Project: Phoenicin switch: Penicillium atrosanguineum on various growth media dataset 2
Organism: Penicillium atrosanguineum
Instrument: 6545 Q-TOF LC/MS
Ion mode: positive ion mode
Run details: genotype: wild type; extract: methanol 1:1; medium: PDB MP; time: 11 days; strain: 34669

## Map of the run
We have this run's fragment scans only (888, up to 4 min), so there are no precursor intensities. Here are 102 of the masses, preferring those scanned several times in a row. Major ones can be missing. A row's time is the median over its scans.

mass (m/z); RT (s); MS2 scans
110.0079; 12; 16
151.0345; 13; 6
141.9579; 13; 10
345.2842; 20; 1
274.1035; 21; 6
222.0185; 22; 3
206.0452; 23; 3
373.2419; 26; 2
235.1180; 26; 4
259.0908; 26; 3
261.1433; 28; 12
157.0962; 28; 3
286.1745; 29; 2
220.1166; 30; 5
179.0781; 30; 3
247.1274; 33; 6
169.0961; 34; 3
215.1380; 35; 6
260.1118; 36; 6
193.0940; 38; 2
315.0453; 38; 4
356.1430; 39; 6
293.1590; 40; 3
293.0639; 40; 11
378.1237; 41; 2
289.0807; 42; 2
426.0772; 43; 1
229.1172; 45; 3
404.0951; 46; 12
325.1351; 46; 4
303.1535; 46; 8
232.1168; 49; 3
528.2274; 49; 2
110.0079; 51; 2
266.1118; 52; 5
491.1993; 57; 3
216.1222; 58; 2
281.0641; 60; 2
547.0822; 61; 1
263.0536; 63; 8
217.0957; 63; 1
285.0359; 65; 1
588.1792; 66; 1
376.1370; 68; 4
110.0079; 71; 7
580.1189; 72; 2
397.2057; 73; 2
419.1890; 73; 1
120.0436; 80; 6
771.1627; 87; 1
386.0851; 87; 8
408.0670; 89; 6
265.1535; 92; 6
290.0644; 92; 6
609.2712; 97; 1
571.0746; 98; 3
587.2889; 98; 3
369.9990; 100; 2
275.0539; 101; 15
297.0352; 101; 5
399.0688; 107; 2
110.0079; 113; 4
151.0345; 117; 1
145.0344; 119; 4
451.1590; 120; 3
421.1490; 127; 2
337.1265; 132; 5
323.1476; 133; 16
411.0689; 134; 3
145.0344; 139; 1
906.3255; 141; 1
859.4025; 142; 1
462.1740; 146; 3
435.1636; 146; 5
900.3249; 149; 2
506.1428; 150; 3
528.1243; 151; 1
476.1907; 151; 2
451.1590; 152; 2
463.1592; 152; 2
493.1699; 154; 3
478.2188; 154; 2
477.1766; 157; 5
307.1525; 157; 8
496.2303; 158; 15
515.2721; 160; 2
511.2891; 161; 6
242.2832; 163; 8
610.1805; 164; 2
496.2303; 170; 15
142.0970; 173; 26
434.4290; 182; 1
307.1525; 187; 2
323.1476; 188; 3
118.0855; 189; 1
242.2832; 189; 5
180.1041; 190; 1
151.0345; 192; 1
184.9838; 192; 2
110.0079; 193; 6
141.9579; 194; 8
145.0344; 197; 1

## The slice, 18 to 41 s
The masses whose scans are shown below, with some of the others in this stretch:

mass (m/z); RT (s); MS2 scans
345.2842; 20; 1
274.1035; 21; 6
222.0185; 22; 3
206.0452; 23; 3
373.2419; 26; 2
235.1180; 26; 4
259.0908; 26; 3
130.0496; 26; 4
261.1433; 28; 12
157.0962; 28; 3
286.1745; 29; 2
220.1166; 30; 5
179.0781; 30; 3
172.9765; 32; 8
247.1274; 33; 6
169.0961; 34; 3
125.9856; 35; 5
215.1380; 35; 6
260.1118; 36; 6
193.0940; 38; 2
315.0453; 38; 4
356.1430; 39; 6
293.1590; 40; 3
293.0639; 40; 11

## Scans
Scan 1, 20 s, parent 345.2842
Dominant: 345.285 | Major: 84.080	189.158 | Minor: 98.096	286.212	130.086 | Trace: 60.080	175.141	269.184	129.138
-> Losses from the precursor: C3H9N to 286.212. Low-mass fragments fit 129.138 C7H17N2+, 98.096 C6H12N+, 84.080 C5H10N+, 60.080 C3H10N+. Commonly read as 84.080 (lysine or pipecolate immonium), though other structures fit. Tentative formulas, best first: C17H37N4O3+ 0.12. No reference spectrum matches.

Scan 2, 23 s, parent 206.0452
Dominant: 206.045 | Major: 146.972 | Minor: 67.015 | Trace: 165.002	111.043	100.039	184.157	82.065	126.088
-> Ion C5H13NNaO4S+, likely [M+Na]+ of C5H13NO4S; structure open. Confidence 0.70.
Candidates for C5H13NO4S [M+Na]+, with the chance of each: choline sulfate, C[N+](C)(C)CCOS(=O)(=O)[O-], p=0.46; none of these, p=0.54
Peaks: 206.045 C5H13NNaO4S+ (precursor); 146.972 C2H4NaO4S+ (loss of C3H9N); 126.088 C5H13NNaO+ (loss of SO3); 111.043 C4H8NaO2+ (loss of CH5NO2S); 100.039 C4H6NO2+; 82.065 C5H8N+; 67.015 C2H4NaO+

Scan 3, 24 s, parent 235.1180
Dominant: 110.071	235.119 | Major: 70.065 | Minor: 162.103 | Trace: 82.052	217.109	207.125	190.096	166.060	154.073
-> Ion formula C11H15N4O2+; adduct and structure open. Confidence 1.00. Class: Carboxylic acids and derivatives.
Peaks: 235.119 C11H15N4O2+ (precursor); 217.109 C11H13N4O+ (loss of H2O); 207.125 C10H15N4O+ (loss of CO); 190.096 C10H12N3O+ (loss of CH3NO); 166.060 C7H8N3O2+ (loss of C4H7N); 162.103 C9H12N3+ (loss of C2H3NO2); 110.071 C5H8N3+; 70.065 C4H8N+

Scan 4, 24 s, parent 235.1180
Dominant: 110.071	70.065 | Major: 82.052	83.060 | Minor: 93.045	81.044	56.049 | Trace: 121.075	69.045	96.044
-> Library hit: Cyclo(his-pro); C11H14N4O2; [M+H]+; O=C1NC(Cc2cnc[nH]2)C(=O)N2CCCC12. Compound class: Carboxylic acids and derivatives.
Peaks: 121.075 C7H9N2+; 110.071 C5H8N3+ histidine immonium; 93.045 C5H5N2+; 83.060 C4H7N2+ (piece *Cc1cnc[nH]1); 81.044 C4H5N2+ (piece *Cc1cnc[nH]1); 70.065 C4H8N+ pyrrolinium (proline/pyrrolidine immonium); 56.049 C3H6N+

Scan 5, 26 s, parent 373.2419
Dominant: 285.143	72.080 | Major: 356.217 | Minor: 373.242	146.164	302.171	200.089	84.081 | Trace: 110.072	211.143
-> Ion C17H33N4O5+, likely [M+H]+ of C17H32N4O5; structure open. Confidence 0.95. Class: Carboxylic acids and derivatives.
Candidates for C17H32N4O5 [M+H]+, with the chance of each: Kojistatin A, CCC(C)C(NC(=O)C1OC1C(=O)O)C(=O)NCCCCNCCCN, p=0.19; CC(C)CC(NC(=O)C1OC1C(=O)O)C(=O)N(CCCN)CCCCN, p=0.10; CCC(C)C(NC(=O)C1OC1C(=O)O)C(=O)NCCCNCCCCN (in silico), p=0.06; none of these, p=0.65
Peaks: 373.242 C17H33N4O5+ (precursor); 356.217 C17H30N3O5+ (loss of NH3); 302.171 C13H24N3O5+ (loss of C4H9N); 285.143 C13H21N2O5+ (loss of C4H12N2); 211.143 C11H19N2O2+; 146.164 C7H20N3+; 110.072 C5H8N3+; 84.081 C5H10N+; 72.080 C4H10N+

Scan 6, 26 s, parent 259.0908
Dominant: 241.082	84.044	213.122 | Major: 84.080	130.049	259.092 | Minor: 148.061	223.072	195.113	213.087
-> The ion at 130.049 would be the monomer if this is a proton-bound dimer. Losses from the precursor: CH2O2 to 213.087, C5H7NO3 to 130.049. Low-mass fragments fit 84.080 C5H10N+. Commonly read as 84.080 (lysine or pipecolate immonium), though other structures fit. No confident formula. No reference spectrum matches.

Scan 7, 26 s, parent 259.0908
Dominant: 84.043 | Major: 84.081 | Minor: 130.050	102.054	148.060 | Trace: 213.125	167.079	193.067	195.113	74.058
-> Ion formula C10H15N2O6+; adduct and structure open. Confidence 1.00. Class: Carboxylic acids and derivatives.
Peaks: 167.079 C8H11N2O2+ (loss of C2H4O4); 148.060 C5H10NO4+; 130.050 C5H8NO3+; 102.054 C4H8NO2+; 84.081 C5H10N+; 84.043 C4H6NO+

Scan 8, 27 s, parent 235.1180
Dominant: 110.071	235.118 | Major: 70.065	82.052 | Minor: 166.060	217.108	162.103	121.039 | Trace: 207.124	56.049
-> Ion formula C11H15N4O2+; adduct and structure open. Confidence 1.00. Class: Carboxylic acids and derivatives.
Peaks: 235.118 C11H15N4O2+ (precursor); 217.108 C11H13N4O+ (loss of H2O); 207.124 C10H15N4O+ (loss of CO); 166.060 C7H8N3O2+ (loss of C4H7N); 162.103 C9H12N3+ (loss of C2H3NO2); 121.039 C6H5N2O+; 110.071 C5H8N3+; 70.065 C4H8N+; 56.049 C3H6N+

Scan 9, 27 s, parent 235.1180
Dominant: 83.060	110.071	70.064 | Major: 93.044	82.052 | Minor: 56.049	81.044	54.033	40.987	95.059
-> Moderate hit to Cyclo(his-pro), O=C1NC(Cc2cnc[nH]2)C(=O)N2CCCC12; C11H14N4O2 as [M+H]+. The formula is firmer than the structure.
Peaks: 110.071 C5H8N3+; 95.059 C5H7N2+; 93.044 C5H5N2+; 83.060 C4H7N2+; 81.044 C4H5N2+; 70.064 C4H8N+; 56.049 C3H6N+; 54.033 C3H4N+

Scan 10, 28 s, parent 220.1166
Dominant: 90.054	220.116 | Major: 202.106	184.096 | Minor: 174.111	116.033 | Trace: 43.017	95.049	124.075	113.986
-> [M+H]+ of pantothenic acid (C9H17NO5); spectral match. C(O)C(C)(C)C(O)C(=O)NCCC(=O)O. Compound class: Organooxygen compounds.
Peaks: 220.116 C9H18NO5+ (precursor); 202.106 C9H16NO4+ (loss of H2O); 184.096 C9H14NO3+ (loss of 2 H2O); 174.111 C8H16NO3+ (loss of CH2O2); 124.075 C7H10NO+; 116.033 C4H6NO3+ (piece *C(=O)NCCC(=O)O); 90.054 C3H8NO2+

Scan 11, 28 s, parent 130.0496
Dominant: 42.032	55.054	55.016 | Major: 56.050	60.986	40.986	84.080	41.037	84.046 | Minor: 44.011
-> Ion formula C5H8NO3+; adduct and structure open. Confidence 1.00.
Candidates, with the chance of each: Pyroglutamic acid, O=C1CCC(C(=O)O)N1 as [M+H]+, p=0.36; 5-oxopyrrolidine-3-carboxylic acid, O=C1CC(C(=O)O)CN1 as [M+H]+, p=0.06; glutamic acid, NC(CCC(=O)O)C(=O)O as [M+H-H2O]+, p=0.05; 5-imino-4-oxopentanoic acid, N=CC(=O)CCC(=O)O as [M+H]+, p=0.04; 4-imino-5-oxopentanoic acid, N=C(C=O)CCC(=O)O as [M+H]+, p=0.03; none of these, p=0.46
Peaks: 84.046 C4H6NO+ (loss of CH2O2); 56.050 C3H6N+ (loss of C2H2O3); 55.054 C4H7+ (loss of CHNO3); 55.016 C3H3O+ (loss of C2H5NO2); 44.011 CH2NO+ (loss of C4H6O2); 42.032 C2H4N+ (loss of C3H4O3); 41.037 C3H5+ (loss of C2H3NO3)

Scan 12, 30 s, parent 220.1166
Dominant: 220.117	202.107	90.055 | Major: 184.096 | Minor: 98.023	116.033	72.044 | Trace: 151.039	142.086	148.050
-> Tentative: pantothenic acid (C9H17NO5, [M+H]+), CC(C)(CO)C(O)C(=O)NCCC(=O)O, or a close isomer.
Peaks: 220.117 C9H18NO5+ (precursor); 202.107 C9H16NO4+ (loss of H2O); 184.096 C9H14NO3+ (loss of 2 H2O); 142.086 C7H12NO2+ (loss of C2H6O3); 116.033 C4H6NO3+; 98.023 C4H4NO2+; 90.055 C3H8NO2+; 72.044 C3H6NO+

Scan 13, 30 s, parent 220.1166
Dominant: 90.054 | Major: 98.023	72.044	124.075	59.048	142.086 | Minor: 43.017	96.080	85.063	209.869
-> Tentative: pantothenic acid (C9H17NO5, [M+H]+), CC(C)(CO)C(O)C(=O)NCCC(=O)O, or a close isomer. Compound class: Organic oxygen compounds / Organooxygen compounds.
Peaks: 142.086 C7H12NO2+ (loss of C2H6O3); 124.075 C7H10NO+; 98.023 C4H4NO2+; 96.080 C6H10N+; 90.054 C3H8NO2+; 85.063 C5H9O+; 72.044 C3H6NO+; 59.048 C3H7O+; 43.017 C2H3O+

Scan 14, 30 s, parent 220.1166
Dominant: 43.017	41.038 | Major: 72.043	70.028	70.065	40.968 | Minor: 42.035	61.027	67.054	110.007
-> Formula C9H17NO5, ion [M+H]+. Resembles pantothenic acid (CC(C)(CO)C(O)C(=O)NCCC(=O)O) but not peak for peak; possibly an isomer.
Peaks: 72.043 C3H6NO+; 70.028 C3H4NO+; 67.054 C5H7+; 43.017 C2H3O+; 42.035 C2H4N+; 41.038 C3H5+

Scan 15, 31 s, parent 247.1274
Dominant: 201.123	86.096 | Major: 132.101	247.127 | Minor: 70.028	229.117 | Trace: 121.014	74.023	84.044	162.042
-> Ion C10H19N2O5+, likely [M+H]+ of C10H18N2O5; structure open. Confidence 0.97.
Candidates for C10H18N2O5 [M+H]+, with the chance of each: beta-Aspartylleucine, CC(C)CC(NC(=O)CC(N)C(=O)O)C(=O)O, p=0.43; Asp-Ile, CCC(C)C(NC(=O)C(N)CC(=O)O)C(=O)O, p=0.03; none of these, p=0.54
Peaks: 247.127 C10H19N2O5+ (precursor); 229.117 C10H17N2O4+ (loss of H2O); 201.123 C9H17N2O3+ (loss of CH2O2); 132.101 C6H14NO2+; 121.014 C3H5O5+; 86.096 C5H12N+; 84.044 C4H6NO+; 74.023 C2H4NO2+; 70.028 C3H4NO+

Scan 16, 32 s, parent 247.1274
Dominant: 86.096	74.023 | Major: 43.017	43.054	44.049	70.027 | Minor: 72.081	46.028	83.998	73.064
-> Ion C10H19N2O5+, likely [M+H]+ of C10H18N2O5; structure open. Confidence 0.95.
Candidates for C10H18N2O5 [M+H]+, with the chance of each: beta-Aspartylleucine, CC(C)CC(NC(=O)CC(N)C(=O)O)C(=O)O, p=0.38; Leu-Asp, CC(C)CC(N)C(=O)NC(CC(=O)O)C(=O)O, p=0.04; none of these, p=0.58
Peaks: 86.096 C5H12N+; 74.023 C2H4NO2+; 73.064 C4H9O+; 72.081 C4H10N+; 70.027 C3H4NO+; 46.028 CH4NO+; 44.049 C2H6N+; 43.054 C3H7+; 43.017 C2H3O+

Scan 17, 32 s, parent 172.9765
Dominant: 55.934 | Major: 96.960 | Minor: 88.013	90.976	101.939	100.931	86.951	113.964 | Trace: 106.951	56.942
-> Reads as inorganic or metal-containing ion. Confidence 0.80.

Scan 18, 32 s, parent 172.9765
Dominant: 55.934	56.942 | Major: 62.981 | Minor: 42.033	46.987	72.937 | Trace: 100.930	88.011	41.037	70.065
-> Reads as inorganic or metal-containing ion. Confidence 0.80.

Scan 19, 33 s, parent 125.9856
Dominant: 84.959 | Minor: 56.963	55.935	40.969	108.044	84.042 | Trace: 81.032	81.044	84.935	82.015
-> Reads as inorganic or metal-containing ion. Confidence 0.80.

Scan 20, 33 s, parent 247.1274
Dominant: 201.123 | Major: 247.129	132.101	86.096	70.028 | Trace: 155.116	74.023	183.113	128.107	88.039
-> Ion C10H19N2O5+, likely [M+H]+ of C10H18N2O5; structure open. Confidence 0.97.
Candidates for C10H18N2O5 [M+H]+, with the chance of each: beta-Aspartylleucine, CC(C)CC(NC(=O)CC(N)C(=O)O)C(=O)O, p=0.43; Asp-Ile, CCC(C)C(NC(=O)C(N)CC(=O)O)C(=O)O, p=0.03; none of these, p=0.54
Peaks: 247.129 C10H19N2O5+ (precursor); 201.123 C9H17N2O3+ (loss of CH2O2); 183.113 C9H15N2O2+ (loss of CH2O2 + H2O); 155.116 C8H15N2O+ (loss of C2H4O4); 132.101 C6H14NO2+; 128.107 C7H14NO+; 88.039 C3H6NO2+; 86.096 C5H12N+; 74.023 C2H4NO2+; 70.028 C3H4NO+

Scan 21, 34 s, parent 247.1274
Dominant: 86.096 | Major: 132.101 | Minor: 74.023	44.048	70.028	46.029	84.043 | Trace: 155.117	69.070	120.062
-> Ion C10H19N2O5+, likely [M+H]+ of C10H18N2O5; structure open. A better scan would help confirm this. Confidence 0.92.
Candidates for C10H18N2O5 [M+H]+, with the chance of each: beta-Aspartylleucine, CC(C)CC(NC(=O)CC(N)C(=O)O)C(=O)O, p=0.38; Asp-Ile, CCC(C)C(NC(=O)C(N)CC(=O)O)C(=O)O, p=0.03; none of these, p=0.59
Peaks: 155.117 C8H15N2O+ (loss of C2H4O4); 132.101 C6H14NO2+; 86.096 C5H12N+; 84.043 C4H6NO+; 74.023 C2H4NO2+; 70.028 C3H4NO+; 69.070 C5H9+; 46.029 CH4NO+; 44.048 C2H6N+

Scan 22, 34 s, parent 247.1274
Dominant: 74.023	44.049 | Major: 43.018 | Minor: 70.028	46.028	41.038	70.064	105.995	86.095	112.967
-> Ion C10H19N2O5+, likely [M+H]+ of C10H18N2O5; structure open. Confidence 0.97. Class: Carboxylic acids and derivatives.
Candidates for C10H18N2O5 [M+H]+, with the chance of each: beta-Aspartylleucine, CC(C)CC(NC(=O)CC(N)C(=O)O)C(=O)O, p=0.38; Leu-Asp, CC(C)CC(N)C(=O)NC(CC(=O)O)C(=O)O, p=0.04; none of these, p=0.58
Peaks: 86.095 C5H12N+; 74.023 C2H4NO2+; 70.064 C4H8N+; 70.028 C3H4NO+; 46.028 CH4NO+; 44.049 C2H6N+; 43.018 C2H3O+; 41.038 C3H5+

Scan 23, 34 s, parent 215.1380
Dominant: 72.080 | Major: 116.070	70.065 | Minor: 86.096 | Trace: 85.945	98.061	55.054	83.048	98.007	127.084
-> [M+H]+ of Valylproline (C10H18N2O3); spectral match. OC(=O)C1CCCN1C(=O)C(N)C(C)C.
Peaks: 116.070 C5H10NO2+ (piece *N1CCCC1C(=O)O); 86.096 C5H12N+; 72.080 C4H10N+ valine immonium; 70.065 C4H8N+ pyrrolinium (proline/pyrrolidine immonium); 55.054 C4H7+

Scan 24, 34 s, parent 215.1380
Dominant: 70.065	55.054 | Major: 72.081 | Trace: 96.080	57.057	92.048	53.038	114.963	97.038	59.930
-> Ion C10H19N2O3+, likely [M+H]+ of C10H18N2O3; structure open. Confidence 0.99. Class: Carboxylic acids and derivatives.
Candidates for C10H18N2O3 [M+H]+, with the chance of each: Valylproline, CC(C)C(N)C(=O)N1CCCC1C(=O)O, p=0.15; none of these, p=0.85
Peaks: 97.038 C4H5N2O+; 96.080 C6H10N+; 92.048 C6H6N+; 72.081 C4H10N+; 70.065 C4H8N+; 55.054 C4H7+; 53.038 C4H5+

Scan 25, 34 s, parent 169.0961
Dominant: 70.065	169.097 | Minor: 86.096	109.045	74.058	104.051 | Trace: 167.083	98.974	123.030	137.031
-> Ion C8H13N2O2+, likely [M+H]+ of C8H12N2O2; structure open. A better scan would help confirm this. Confidence 0.75.
Peaks: 169.097 C8H13N2O2+ (precursor); 104.051 C7H6N+; 86.096 C5H12N+ (loss of C3HNO2); 70.065 C4H8N+ (loss of C4H5NO2)

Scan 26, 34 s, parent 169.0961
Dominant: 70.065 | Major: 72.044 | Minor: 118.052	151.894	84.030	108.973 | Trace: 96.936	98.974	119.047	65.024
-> Ion C8H13N2O2+, likely [M+H]+ of C8H12N2O2; structure open. Confidence 0.81.
Peaks: 72.044 C3H6NO+ (loss of C5H7NO); 70.065 C4H8N+ (loss of C4H5NO2)

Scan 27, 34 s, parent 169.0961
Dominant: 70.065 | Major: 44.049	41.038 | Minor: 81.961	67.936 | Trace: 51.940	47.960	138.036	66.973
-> Ion C8H13N2O2+, likely [M+H]+ of C8H12N2O2; structure open. Confidence 0.86.
Candidates for C8H14N2O3 [M+H-H2O]+, with the chance of each: Alanyl-proline, CC(N)C(=O)N1CCCC1C(=O)O, p=0.18; none of these, p=0.82
Peaks: 70.065 C4H8N+ (loss of C4H5NO2); 44.049 C2H6N+; 41.038 C3H5+

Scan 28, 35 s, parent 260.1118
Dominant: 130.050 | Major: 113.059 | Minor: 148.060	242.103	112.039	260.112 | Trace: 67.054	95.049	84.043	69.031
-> Ion C11H18NO6+, likely [M+H]+ of C11H17NO6; structure open. Confidence 0.81.
Peaks: 260.112 C11H18NO6+ (precursor); 242.103 C11H16NO5+ (loss of H2O); 148.060 C5H10NO4+; 130.050 C5H8NO3+; 113.059 C6H9O2+; 112.039 C5H6NO2+; 95.049 C6H7O+; 84.043 C4H6NO+; 67.054 C5H7+

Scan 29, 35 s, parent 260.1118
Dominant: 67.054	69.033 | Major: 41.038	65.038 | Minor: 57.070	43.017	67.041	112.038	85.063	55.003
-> Tentative composition C11H18NO6+. Confidence 0.66.
Peaks: 112.038 C5H6NO2+; 85.063 C5H9O+; 69.033 C4H5O+; 67.054 C5H7+; 65.038 C5H5+; 57.070 C4H9+; 43.017 C2H3O+; 41.038 C3H5+

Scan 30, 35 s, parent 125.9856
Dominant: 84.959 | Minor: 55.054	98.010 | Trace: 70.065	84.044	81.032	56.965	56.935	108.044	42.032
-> Reads as inorganic or metal-containing ion. A better scan would help confirm this. Confidence 0.78.

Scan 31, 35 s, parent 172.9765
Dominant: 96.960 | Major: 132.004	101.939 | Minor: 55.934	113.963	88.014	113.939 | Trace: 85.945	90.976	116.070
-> Reads as inorganic or metal-containing ion. Confidence 0.80.

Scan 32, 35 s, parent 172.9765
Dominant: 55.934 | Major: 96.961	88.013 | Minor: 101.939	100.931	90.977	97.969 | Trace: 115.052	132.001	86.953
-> Reads as inorganic or metal-containing ion. Confidence 0.80.

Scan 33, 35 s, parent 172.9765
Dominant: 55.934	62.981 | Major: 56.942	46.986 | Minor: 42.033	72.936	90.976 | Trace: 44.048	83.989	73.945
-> Reads as inorganic or metal-containing ion. Confidence 0.80.

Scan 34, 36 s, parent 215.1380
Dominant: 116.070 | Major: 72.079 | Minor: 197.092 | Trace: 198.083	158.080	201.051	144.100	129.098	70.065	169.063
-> [M+H]+ of C10H18N2O3; a weak lead is Valylproline, CC(C)C(N)C(=O)N1CCCC1C(=O)O or something close to it. Confidence 0.61. Class: Carboxylic acids and derivatives.
Peaks: 158.080 C7H12NO3+ (loss of C3H7N); 144.100 C7H14NO2+ (loss of C3H5NO); 116.070 C5H10NO2+ (loss of C5H9NO); 72.079 C4H10N+; 70.065 C4H8N+

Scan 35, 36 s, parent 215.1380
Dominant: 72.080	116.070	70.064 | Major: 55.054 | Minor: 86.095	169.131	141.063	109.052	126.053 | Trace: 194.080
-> [M+H]+ of C10H18N2O3; probably Valylproline, CC(C)C(N)C(=O)N1CCCC1C(=O)O or a near isomer. Confidence 0.72. Class: Carboxylic acids and derivatives.
Peaks: 126.053 C6H8NO2+ (loss of C4H11NO); 116.070 C5H10NO2+ (loss of C5H9NO); 86.095 C5H12N+; 72.080 C4H10N+; 70.064 C4H8N+; 55.054 C4H7+

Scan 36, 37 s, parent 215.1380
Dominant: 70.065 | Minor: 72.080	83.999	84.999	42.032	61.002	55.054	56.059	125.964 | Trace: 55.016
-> Ion C10H19N2O3+, likely [M+H]+ of C10H18N2O3; structure open. Confidence 0.87. Class: Carboxylic acids and derivatives.
Candidates for C10H18N2O3 [M+H]+, with the chance of each: Valylproline, CC(C)C(N)C(=O)N1CCCC1C(=O)O, p=0.10; none of these, p=0.90
Peaks: 72.080 C4H10N+; 70.065 C4H8N+; 55.054 C4H7+; 55.016 C3H3O+; 42.032 C2H4N+

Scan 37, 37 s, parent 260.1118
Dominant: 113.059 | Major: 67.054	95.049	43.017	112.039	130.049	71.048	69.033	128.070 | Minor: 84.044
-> Tentative composition C11H18NO6+. Confidence 0.73.
Peaks: 130.049 C5H8NO3+; 128.070 C6H10NO2+; 113.059 C6H9O2+; 112.039 C5H6NO2+; 95.049 C6H7O+; 84.044 C4H6NO+; 71.048 C4H7O+; 69.033 C4H5O+; 67.054 C5H7+; 43.017 C2H3O+

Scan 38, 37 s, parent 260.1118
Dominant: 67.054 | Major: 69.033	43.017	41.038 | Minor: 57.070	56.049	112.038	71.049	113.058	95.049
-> Tentative composition C11H18NO6+. Confidence 0.66.
Peaks: 113.058 C6H9O2+; 112.038 C5H6NO2+; 95.049 C6H7O+; 71.049 C4H7O+; 69.033 C4H5O+; 67.054 C5H7+; 57.070 C4H9+; 56.049 C3H6N+; 43.017 C2H3O+; 41.038 C3H5+

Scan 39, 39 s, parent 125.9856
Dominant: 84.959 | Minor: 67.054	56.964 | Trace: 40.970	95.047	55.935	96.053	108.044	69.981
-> Reads as inorganic or metal-containing ion. A better scan would help confirm this. Confidence 0.77.

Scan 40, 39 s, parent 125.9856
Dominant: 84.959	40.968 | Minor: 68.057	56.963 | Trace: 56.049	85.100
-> Reads as inorganic or metal-containing ion. Confidence 0.80.

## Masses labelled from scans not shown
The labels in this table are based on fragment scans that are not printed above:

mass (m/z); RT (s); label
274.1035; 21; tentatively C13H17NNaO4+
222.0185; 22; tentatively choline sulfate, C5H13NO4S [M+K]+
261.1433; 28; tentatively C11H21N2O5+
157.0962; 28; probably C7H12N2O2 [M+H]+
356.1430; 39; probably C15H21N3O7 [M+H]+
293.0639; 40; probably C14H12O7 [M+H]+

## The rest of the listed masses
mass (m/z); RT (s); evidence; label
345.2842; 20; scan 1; unknown
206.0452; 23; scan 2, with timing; probably [M+Na]+ of the molecule that gives 222.0185 (tentatively choline sulfate)
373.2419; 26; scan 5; probably C17H32N4O5 [M+H]+
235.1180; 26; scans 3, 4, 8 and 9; putatively Cyclo(his-pro), C11H14N4O2 [M+H]+
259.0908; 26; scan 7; C10H15N2O6+
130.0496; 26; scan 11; C5H8NO3+
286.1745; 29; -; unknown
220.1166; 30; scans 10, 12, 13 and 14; putatively pantothenic acid, C9H17NO5 [M+H]+
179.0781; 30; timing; probably [M+Na]+ of the molecule that gives 157.0962 (C7H12N2O2)
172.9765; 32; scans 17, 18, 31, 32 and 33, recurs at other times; probably an inorganic or metal-containing ion (perhaps background, or a peak's tail)
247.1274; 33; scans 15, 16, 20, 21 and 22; probably C10H18N2O5 [M+H]+
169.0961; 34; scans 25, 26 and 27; probably C8H12N2O2 [M+H]+
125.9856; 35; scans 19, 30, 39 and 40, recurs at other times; probably an inorganic or metal-containing ion (perhaps background, or a peak's tail)
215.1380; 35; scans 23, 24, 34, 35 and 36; putatively Valylproline, C10H18N2O3 [M+H]+
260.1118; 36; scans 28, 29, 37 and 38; probably C11H17NO6 [M+H]+
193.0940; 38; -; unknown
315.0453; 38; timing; probably [M+Na]+ of the molecule that gives 293.0639 (C14H12O7)
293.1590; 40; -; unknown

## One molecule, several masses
- At 22 s, 2 masses probably come from one molecule, tentatively choline sulfate (C5H13NO4S): 222.0185 [M+K]+ and 206.0452 [M+Na]+.
- At 28 s, 2 masses probably come from one molecule, C7H12N2O2: 157.0962 [M+H]+ and 179.0781 [M+Na]+.
- At 40 s, 2 masses probably come from one molecule, C14H12O7: 293.0639 [M+H]+ and 315.0453 [M+Na]+.